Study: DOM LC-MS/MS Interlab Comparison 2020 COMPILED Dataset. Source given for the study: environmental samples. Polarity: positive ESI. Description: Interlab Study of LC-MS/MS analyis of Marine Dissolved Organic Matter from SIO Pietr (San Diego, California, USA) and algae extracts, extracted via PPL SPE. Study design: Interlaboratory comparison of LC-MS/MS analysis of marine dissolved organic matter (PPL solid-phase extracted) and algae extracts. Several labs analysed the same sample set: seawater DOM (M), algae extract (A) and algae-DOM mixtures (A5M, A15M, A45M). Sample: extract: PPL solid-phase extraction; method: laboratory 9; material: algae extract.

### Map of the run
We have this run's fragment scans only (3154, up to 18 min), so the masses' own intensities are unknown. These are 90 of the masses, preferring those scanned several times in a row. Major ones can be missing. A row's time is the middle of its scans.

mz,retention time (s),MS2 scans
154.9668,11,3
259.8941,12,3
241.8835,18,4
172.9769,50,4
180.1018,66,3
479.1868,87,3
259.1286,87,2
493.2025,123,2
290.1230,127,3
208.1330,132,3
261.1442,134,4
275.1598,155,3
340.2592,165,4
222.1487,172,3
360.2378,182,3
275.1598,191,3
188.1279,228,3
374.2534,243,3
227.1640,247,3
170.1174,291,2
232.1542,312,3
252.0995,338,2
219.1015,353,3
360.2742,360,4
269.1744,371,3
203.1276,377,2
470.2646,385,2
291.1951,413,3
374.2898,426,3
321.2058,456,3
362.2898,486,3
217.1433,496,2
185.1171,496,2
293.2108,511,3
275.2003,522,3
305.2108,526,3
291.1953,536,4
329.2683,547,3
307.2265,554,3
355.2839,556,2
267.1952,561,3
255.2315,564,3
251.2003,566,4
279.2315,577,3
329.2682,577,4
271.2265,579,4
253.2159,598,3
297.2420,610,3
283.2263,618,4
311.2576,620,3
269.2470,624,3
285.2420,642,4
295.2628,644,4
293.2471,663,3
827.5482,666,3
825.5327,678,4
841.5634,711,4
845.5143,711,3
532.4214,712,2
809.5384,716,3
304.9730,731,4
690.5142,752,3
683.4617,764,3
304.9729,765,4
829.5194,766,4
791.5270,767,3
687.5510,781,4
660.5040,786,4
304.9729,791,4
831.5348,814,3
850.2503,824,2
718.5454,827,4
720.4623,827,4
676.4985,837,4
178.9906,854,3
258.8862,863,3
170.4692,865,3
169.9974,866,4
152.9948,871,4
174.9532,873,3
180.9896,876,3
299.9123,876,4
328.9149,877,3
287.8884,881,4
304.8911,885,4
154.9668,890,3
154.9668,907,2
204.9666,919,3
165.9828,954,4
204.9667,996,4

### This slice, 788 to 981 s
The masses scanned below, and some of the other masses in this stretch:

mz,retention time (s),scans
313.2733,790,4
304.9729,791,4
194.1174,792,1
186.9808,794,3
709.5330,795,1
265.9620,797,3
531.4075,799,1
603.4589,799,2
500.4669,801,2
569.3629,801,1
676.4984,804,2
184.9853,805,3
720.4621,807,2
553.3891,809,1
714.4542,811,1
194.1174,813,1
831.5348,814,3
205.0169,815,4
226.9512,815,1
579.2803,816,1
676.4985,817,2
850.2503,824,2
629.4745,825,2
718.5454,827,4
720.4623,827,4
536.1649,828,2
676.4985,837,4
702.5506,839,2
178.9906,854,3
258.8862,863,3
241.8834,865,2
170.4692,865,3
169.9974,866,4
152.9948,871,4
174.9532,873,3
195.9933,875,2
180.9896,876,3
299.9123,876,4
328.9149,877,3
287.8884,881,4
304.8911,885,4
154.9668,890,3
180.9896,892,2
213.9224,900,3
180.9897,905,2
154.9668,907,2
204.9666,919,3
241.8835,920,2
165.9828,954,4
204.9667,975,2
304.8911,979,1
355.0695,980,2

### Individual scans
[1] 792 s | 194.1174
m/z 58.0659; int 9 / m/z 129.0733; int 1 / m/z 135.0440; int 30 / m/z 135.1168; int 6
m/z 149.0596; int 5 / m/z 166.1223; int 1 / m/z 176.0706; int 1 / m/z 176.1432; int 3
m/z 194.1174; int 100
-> C11H16NO2+; most likely C11H16NO2 as [M]+. No structure assigned.
Annotated peaks: 58.0659 C3H8N+ | 135.0440 C8H7O2+ | 135.1168 C10H15+ | 149.0596 C9H9O2+ | 194.1174 C11H16NO2+ (precursor)
Ranked candidates for C11H16NO2 [M]+: 51% (4-carboxyphenyl)methyl-trimethylazanium, C[N+](C)(C)Cc1ccc(C(=O)O)cc1 | 6% (3-carboxyphenyl)methyl-trimethylazanium, C[N+](C)(C)Cc1cccc(C(=O)O)c1 | 43% not listed

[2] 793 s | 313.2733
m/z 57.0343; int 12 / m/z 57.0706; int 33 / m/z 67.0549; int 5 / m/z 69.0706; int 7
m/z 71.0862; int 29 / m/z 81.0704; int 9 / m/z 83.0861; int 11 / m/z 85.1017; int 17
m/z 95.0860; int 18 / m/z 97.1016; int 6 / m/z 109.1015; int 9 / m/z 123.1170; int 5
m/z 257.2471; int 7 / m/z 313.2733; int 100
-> Probably MG 16:0, C19H38O4, as [M+H-H2O]+.
Annotated peaks: 57.0343 C3H5O+ | 57.0706 C4H9+ | 67.0549 C5H7+ | 69.0706 C5H9+ | 71.0862 C5H11+ | 81.0704 C6H9+ | 83.0861 C6H11+ | 85.1017 C6H13+ | 95.0860 C7H11+ | 97.1016 C7H13+ | 109.1015 C8H13+ | 123.1170 C9H15+ | 257.2471 C16H33O2+ | 313.2733 C19H37O3+ (precursor)

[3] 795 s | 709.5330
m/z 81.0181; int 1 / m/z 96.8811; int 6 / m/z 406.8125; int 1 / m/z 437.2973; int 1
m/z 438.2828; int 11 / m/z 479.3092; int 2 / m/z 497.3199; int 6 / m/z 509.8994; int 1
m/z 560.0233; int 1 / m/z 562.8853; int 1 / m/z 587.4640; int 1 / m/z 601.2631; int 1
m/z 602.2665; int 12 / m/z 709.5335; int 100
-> Ion formula probably C38H74N2NaO8+. This ion alone may not settle the call.

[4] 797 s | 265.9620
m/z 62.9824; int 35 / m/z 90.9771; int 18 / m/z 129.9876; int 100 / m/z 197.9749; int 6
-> Likely inorganic or metal-containing ion.

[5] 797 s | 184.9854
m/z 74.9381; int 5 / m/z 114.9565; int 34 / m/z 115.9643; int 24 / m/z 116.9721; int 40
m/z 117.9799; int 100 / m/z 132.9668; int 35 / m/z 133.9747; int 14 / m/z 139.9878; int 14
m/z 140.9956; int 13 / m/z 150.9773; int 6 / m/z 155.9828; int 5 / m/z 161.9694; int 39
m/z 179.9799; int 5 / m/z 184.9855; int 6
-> Likely inorganic or metal-containing ion.

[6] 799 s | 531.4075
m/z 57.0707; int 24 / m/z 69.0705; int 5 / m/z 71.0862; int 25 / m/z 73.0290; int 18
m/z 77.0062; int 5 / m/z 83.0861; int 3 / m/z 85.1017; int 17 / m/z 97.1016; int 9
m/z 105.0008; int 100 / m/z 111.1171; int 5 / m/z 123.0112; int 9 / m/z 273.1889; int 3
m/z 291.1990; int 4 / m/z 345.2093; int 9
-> Level 3: C30H58O5S | [M+H]+ | C(CC)CCCCCCCCCOC(=O)CCSCCC(=O)OCCCCCCC(O)CCCCC or isomer Chain, branch and double-bond positions are not determined.
Annotated peaks: 71.0862 C5H11+ | 73.0290 C3H5O2+ | 77.0062 C2H5OS+ | 83.0861 C6H11+ | 85.1017 C6H13+ | 97.1016 C7H13+ | 105.0008 C3H5O2S+ | 111.1171 C8H15+ | 123.0112 C3H7O3S+ | 273.1889 C15H29O2S+ | 291.1990 C15H31O3S+ | 345.2093 C18H33O4S+

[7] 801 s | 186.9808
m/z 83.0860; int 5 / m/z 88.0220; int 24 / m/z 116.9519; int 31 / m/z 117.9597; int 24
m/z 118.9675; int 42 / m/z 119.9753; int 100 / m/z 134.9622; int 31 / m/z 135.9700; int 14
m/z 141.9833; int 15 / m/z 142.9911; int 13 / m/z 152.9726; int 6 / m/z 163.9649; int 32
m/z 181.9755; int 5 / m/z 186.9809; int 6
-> Likely inorganic or metal-containing ion.

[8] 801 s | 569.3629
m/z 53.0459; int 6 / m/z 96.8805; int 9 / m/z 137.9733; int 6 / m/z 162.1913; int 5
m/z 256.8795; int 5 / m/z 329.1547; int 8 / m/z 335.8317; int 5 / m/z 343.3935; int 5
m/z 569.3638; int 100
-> Elutes with scan 6, and the two masses fit one molecule, C30H58O5S, as [M+H]+ there and [M+K]+ here. So this ion is probably C30H58KO5S+.

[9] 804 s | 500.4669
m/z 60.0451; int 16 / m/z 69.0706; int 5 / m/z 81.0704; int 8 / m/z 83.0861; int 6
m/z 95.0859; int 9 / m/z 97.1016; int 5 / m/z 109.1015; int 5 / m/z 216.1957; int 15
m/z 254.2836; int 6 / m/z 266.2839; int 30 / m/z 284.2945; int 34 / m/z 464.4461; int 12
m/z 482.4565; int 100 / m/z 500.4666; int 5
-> The ion is C30H62NO4+. Likely class: Sphingolipids.
Annotated peaks: 60.0451 C2H6NO+ | 69.0706 C5H9+ | 81.0704 C6H9+ | 83.0861 C6H11+ | 95.0859 C7H11+ | 97.1016 C7H13+ | 109.1015 C8H13+ | 216.1957 C12H26NO2+ | 266.2839 C18H36N+ | 284.2945 C18H38NO+ | 464.4461 C30H58NO2+ | 482.4565 C30H60NO3+ | 500.4666 C30H62NO4+ (precursor)

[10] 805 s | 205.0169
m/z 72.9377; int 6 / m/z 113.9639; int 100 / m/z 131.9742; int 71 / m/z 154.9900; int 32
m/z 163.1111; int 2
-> Likely inorganic or metal-containing ion.

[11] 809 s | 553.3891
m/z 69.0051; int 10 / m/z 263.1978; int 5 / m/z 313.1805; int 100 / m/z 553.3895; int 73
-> [M+Na]+ of C30H58O5S; probably CCCCCCCCCCCCOC(=O)CCSCCC(=O)OCCCCCCC(O)CCCCC or a near isomer. This ion alone may not settle the call.
Annotated peaks: 263.1978 C15H28NaO2+ | 313.1805 C15H30NaO3S+ | 553.3895 C30H58NaO5S+ (precursor)

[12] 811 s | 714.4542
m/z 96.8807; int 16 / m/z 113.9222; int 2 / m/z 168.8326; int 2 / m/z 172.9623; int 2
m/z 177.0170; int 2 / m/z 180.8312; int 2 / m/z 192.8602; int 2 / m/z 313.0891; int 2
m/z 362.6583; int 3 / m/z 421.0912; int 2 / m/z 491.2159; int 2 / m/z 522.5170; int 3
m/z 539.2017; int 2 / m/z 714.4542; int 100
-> Ion formula probably C36H69KNO10+. This ion alone may not settle the call.

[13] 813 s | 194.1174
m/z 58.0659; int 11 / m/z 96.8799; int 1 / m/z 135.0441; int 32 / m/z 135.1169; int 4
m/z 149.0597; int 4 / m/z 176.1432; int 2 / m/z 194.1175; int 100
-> The ion is C11H16NO2+.
Annotated peaks: 58.0659 C3H8N+ | 135.0441 C8H7O2+ | 135.1169 C10H15+ | 149.0597 C9H9O2+ | 194.1175 C11H16NO2+ (precursor)

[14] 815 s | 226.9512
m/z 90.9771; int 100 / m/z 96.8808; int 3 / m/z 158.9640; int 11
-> Likely salt cluster ion. This scan alone may not settle the call.

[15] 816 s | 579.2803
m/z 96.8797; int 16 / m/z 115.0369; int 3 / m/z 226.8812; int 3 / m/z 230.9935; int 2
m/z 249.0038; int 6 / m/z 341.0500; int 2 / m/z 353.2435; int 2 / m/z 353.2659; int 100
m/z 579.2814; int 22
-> Tentatively the lipid SQMG 16:0 (C25H48O11S, [M+Na]+). This scan alone may not settle the call.
Annotated peaks: 353.2659 C19H38NaO4+ | 579.2814 C25H48NaO11S+ (precursor)

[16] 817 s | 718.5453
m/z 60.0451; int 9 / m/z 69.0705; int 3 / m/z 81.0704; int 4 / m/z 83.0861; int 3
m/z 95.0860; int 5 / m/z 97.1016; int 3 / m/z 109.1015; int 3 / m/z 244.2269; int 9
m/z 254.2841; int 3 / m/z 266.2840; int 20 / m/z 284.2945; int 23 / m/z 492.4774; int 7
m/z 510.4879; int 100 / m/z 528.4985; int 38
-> C39H76NO10+; most likely C39H75NO10 as [M+H]+. No structure assigned.
Annotated peaks: 60.0451 C2H6NO+ | 81.0704 C6H9+ | 95.0860 C7H11+ | 244.2269 C14H30NO2+ | 266.2840 C18H36N+ | 284.2945 C18H38NO+ | 492.4774 C32H62NO2+ | 510.4879 C32H64NO3+ | 528.4985 C32H66NO4+
Ranked candidates for C39H75NO10 [M+H]+: 16% CCCCCCCCCCCCCCCC(O)C(COC1OC(C(=O)OC)C(O)C(O)C1O)NC(=O)C(O)CCCCCCCCCCCC | 84% not listed

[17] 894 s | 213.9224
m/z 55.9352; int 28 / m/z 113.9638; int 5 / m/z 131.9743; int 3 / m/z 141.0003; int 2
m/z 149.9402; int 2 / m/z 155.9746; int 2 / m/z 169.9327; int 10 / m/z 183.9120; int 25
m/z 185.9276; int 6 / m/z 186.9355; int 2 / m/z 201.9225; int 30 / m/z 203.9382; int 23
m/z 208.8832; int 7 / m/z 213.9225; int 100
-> Likely inorganic or metal-containing ion.

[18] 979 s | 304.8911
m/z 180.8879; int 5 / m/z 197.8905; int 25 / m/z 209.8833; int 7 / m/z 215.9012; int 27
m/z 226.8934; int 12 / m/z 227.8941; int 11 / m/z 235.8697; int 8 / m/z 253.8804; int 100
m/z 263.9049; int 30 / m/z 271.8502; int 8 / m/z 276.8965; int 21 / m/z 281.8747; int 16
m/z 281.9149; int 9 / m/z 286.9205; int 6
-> Likely inorganic or metal-containing ion.

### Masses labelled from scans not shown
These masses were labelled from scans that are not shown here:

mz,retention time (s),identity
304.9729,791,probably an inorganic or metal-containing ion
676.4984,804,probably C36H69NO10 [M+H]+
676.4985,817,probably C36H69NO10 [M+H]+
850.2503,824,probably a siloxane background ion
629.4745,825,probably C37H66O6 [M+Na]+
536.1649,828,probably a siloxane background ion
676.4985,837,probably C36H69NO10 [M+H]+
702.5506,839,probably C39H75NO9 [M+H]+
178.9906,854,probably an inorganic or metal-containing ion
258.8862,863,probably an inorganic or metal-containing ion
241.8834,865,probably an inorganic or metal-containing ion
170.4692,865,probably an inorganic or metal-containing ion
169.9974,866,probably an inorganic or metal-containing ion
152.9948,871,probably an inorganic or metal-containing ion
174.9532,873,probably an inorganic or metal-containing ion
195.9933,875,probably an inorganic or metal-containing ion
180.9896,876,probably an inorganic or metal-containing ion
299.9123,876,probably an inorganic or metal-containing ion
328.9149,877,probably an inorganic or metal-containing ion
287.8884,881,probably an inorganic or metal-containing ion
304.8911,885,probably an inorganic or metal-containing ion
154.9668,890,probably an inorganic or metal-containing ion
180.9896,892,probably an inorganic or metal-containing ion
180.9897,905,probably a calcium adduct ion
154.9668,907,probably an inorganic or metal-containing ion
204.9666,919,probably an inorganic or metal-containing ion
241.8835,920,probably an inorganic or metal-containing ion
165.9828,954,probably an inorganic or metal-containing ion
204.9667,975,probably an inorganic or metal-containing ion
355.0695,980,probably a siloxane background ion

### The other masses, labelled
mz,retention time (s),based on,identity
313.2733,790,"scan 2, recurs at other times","likely MG 16:0, C19H38O4 [M+H-H2O]+ (perhaps background, or a peak's tail)"
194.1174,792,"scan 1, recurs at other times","probably C11H16NO2 [M]+ (perhaps background, or a peak's tail)"
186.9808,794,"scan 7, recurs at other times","probably an inorganic or metal-containing ion (perhaps background, or a peak's tail)"
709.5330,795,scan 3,tentatively C38H74N2NaO8+
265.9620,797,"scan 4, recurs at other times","probably an inorganic or metal-containing ion (perhaps background, or a peak's tail)"
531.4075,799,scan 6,"tentatively CCCCCCCCCCCCOC(=O)CCSCCC(=O)OCCCCCCC(O)CCCCC or an isomer, C30H58O5S [M+H]+, usually a lab contaminant"
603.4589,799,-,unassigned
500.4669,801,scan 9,C30H62NO4+
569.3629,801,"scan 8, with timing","probably [M+K]+ of the molecule that gives 531.4075 (tentatively CCCCCCCCCCCCOC(=O)CCSCCC(=O)OCCCCCCC(O)CCCCC or an isomer), usually a lab contaminant"
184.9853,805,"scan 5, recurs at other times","probably an inorganic or metal-containing ion (perhaps background, or a peak's tail)"
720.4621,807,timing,probably [M+2Na-H]+ of the molecule that gives 676.4984 (C36H69NO10)
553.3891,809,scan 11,"likely CCCCCCCCCCCCOC(=O)CCSCCC(=O)OCCCCCCC(O)CCCCC or an isomer, C30H58O5S [M+Na]+, usually a lab contaminant"
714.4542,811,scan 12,tentatively C36H69KNO10+
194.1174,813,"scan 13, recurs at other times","C11H16NO2+ (perhaps background, or a peak's tail)"
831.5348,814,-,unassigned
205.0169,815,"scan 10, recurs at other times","probably an inorganic or metal-containing ion (perhaps background, or a peak's tail)"
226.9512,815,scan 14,probably a salt cluster ion
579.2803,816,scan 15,"tentatively SQMG 16:0, C25H48O11S [M+Na]+"
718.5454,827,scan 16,probably C39H75NO10 [M+H]+
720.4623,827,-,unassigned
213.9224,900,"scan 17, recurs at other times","probably an inorganic or metal-containing ion (perhaps background, or a peak's tail)"
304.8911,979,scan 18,probably an inorganic or metal-containing ion

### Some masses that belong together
- At 799 s, 2 masses probably come from one molecule, tentatively CCCCCCCCCCCCOC(=O)CCSCCC(=O)OCCCCCCC(O)CCCCC or an isomer (C30H58O5S), usually a lab contaminant: 531.4075 [M+H]+ and 569.3629 [M+K]+.
- At 804 s, 2 masses probably come from one molecule, C36H69NO10: 676.4984 [M+H]+ and 720.4621 [M+2Na-H]+.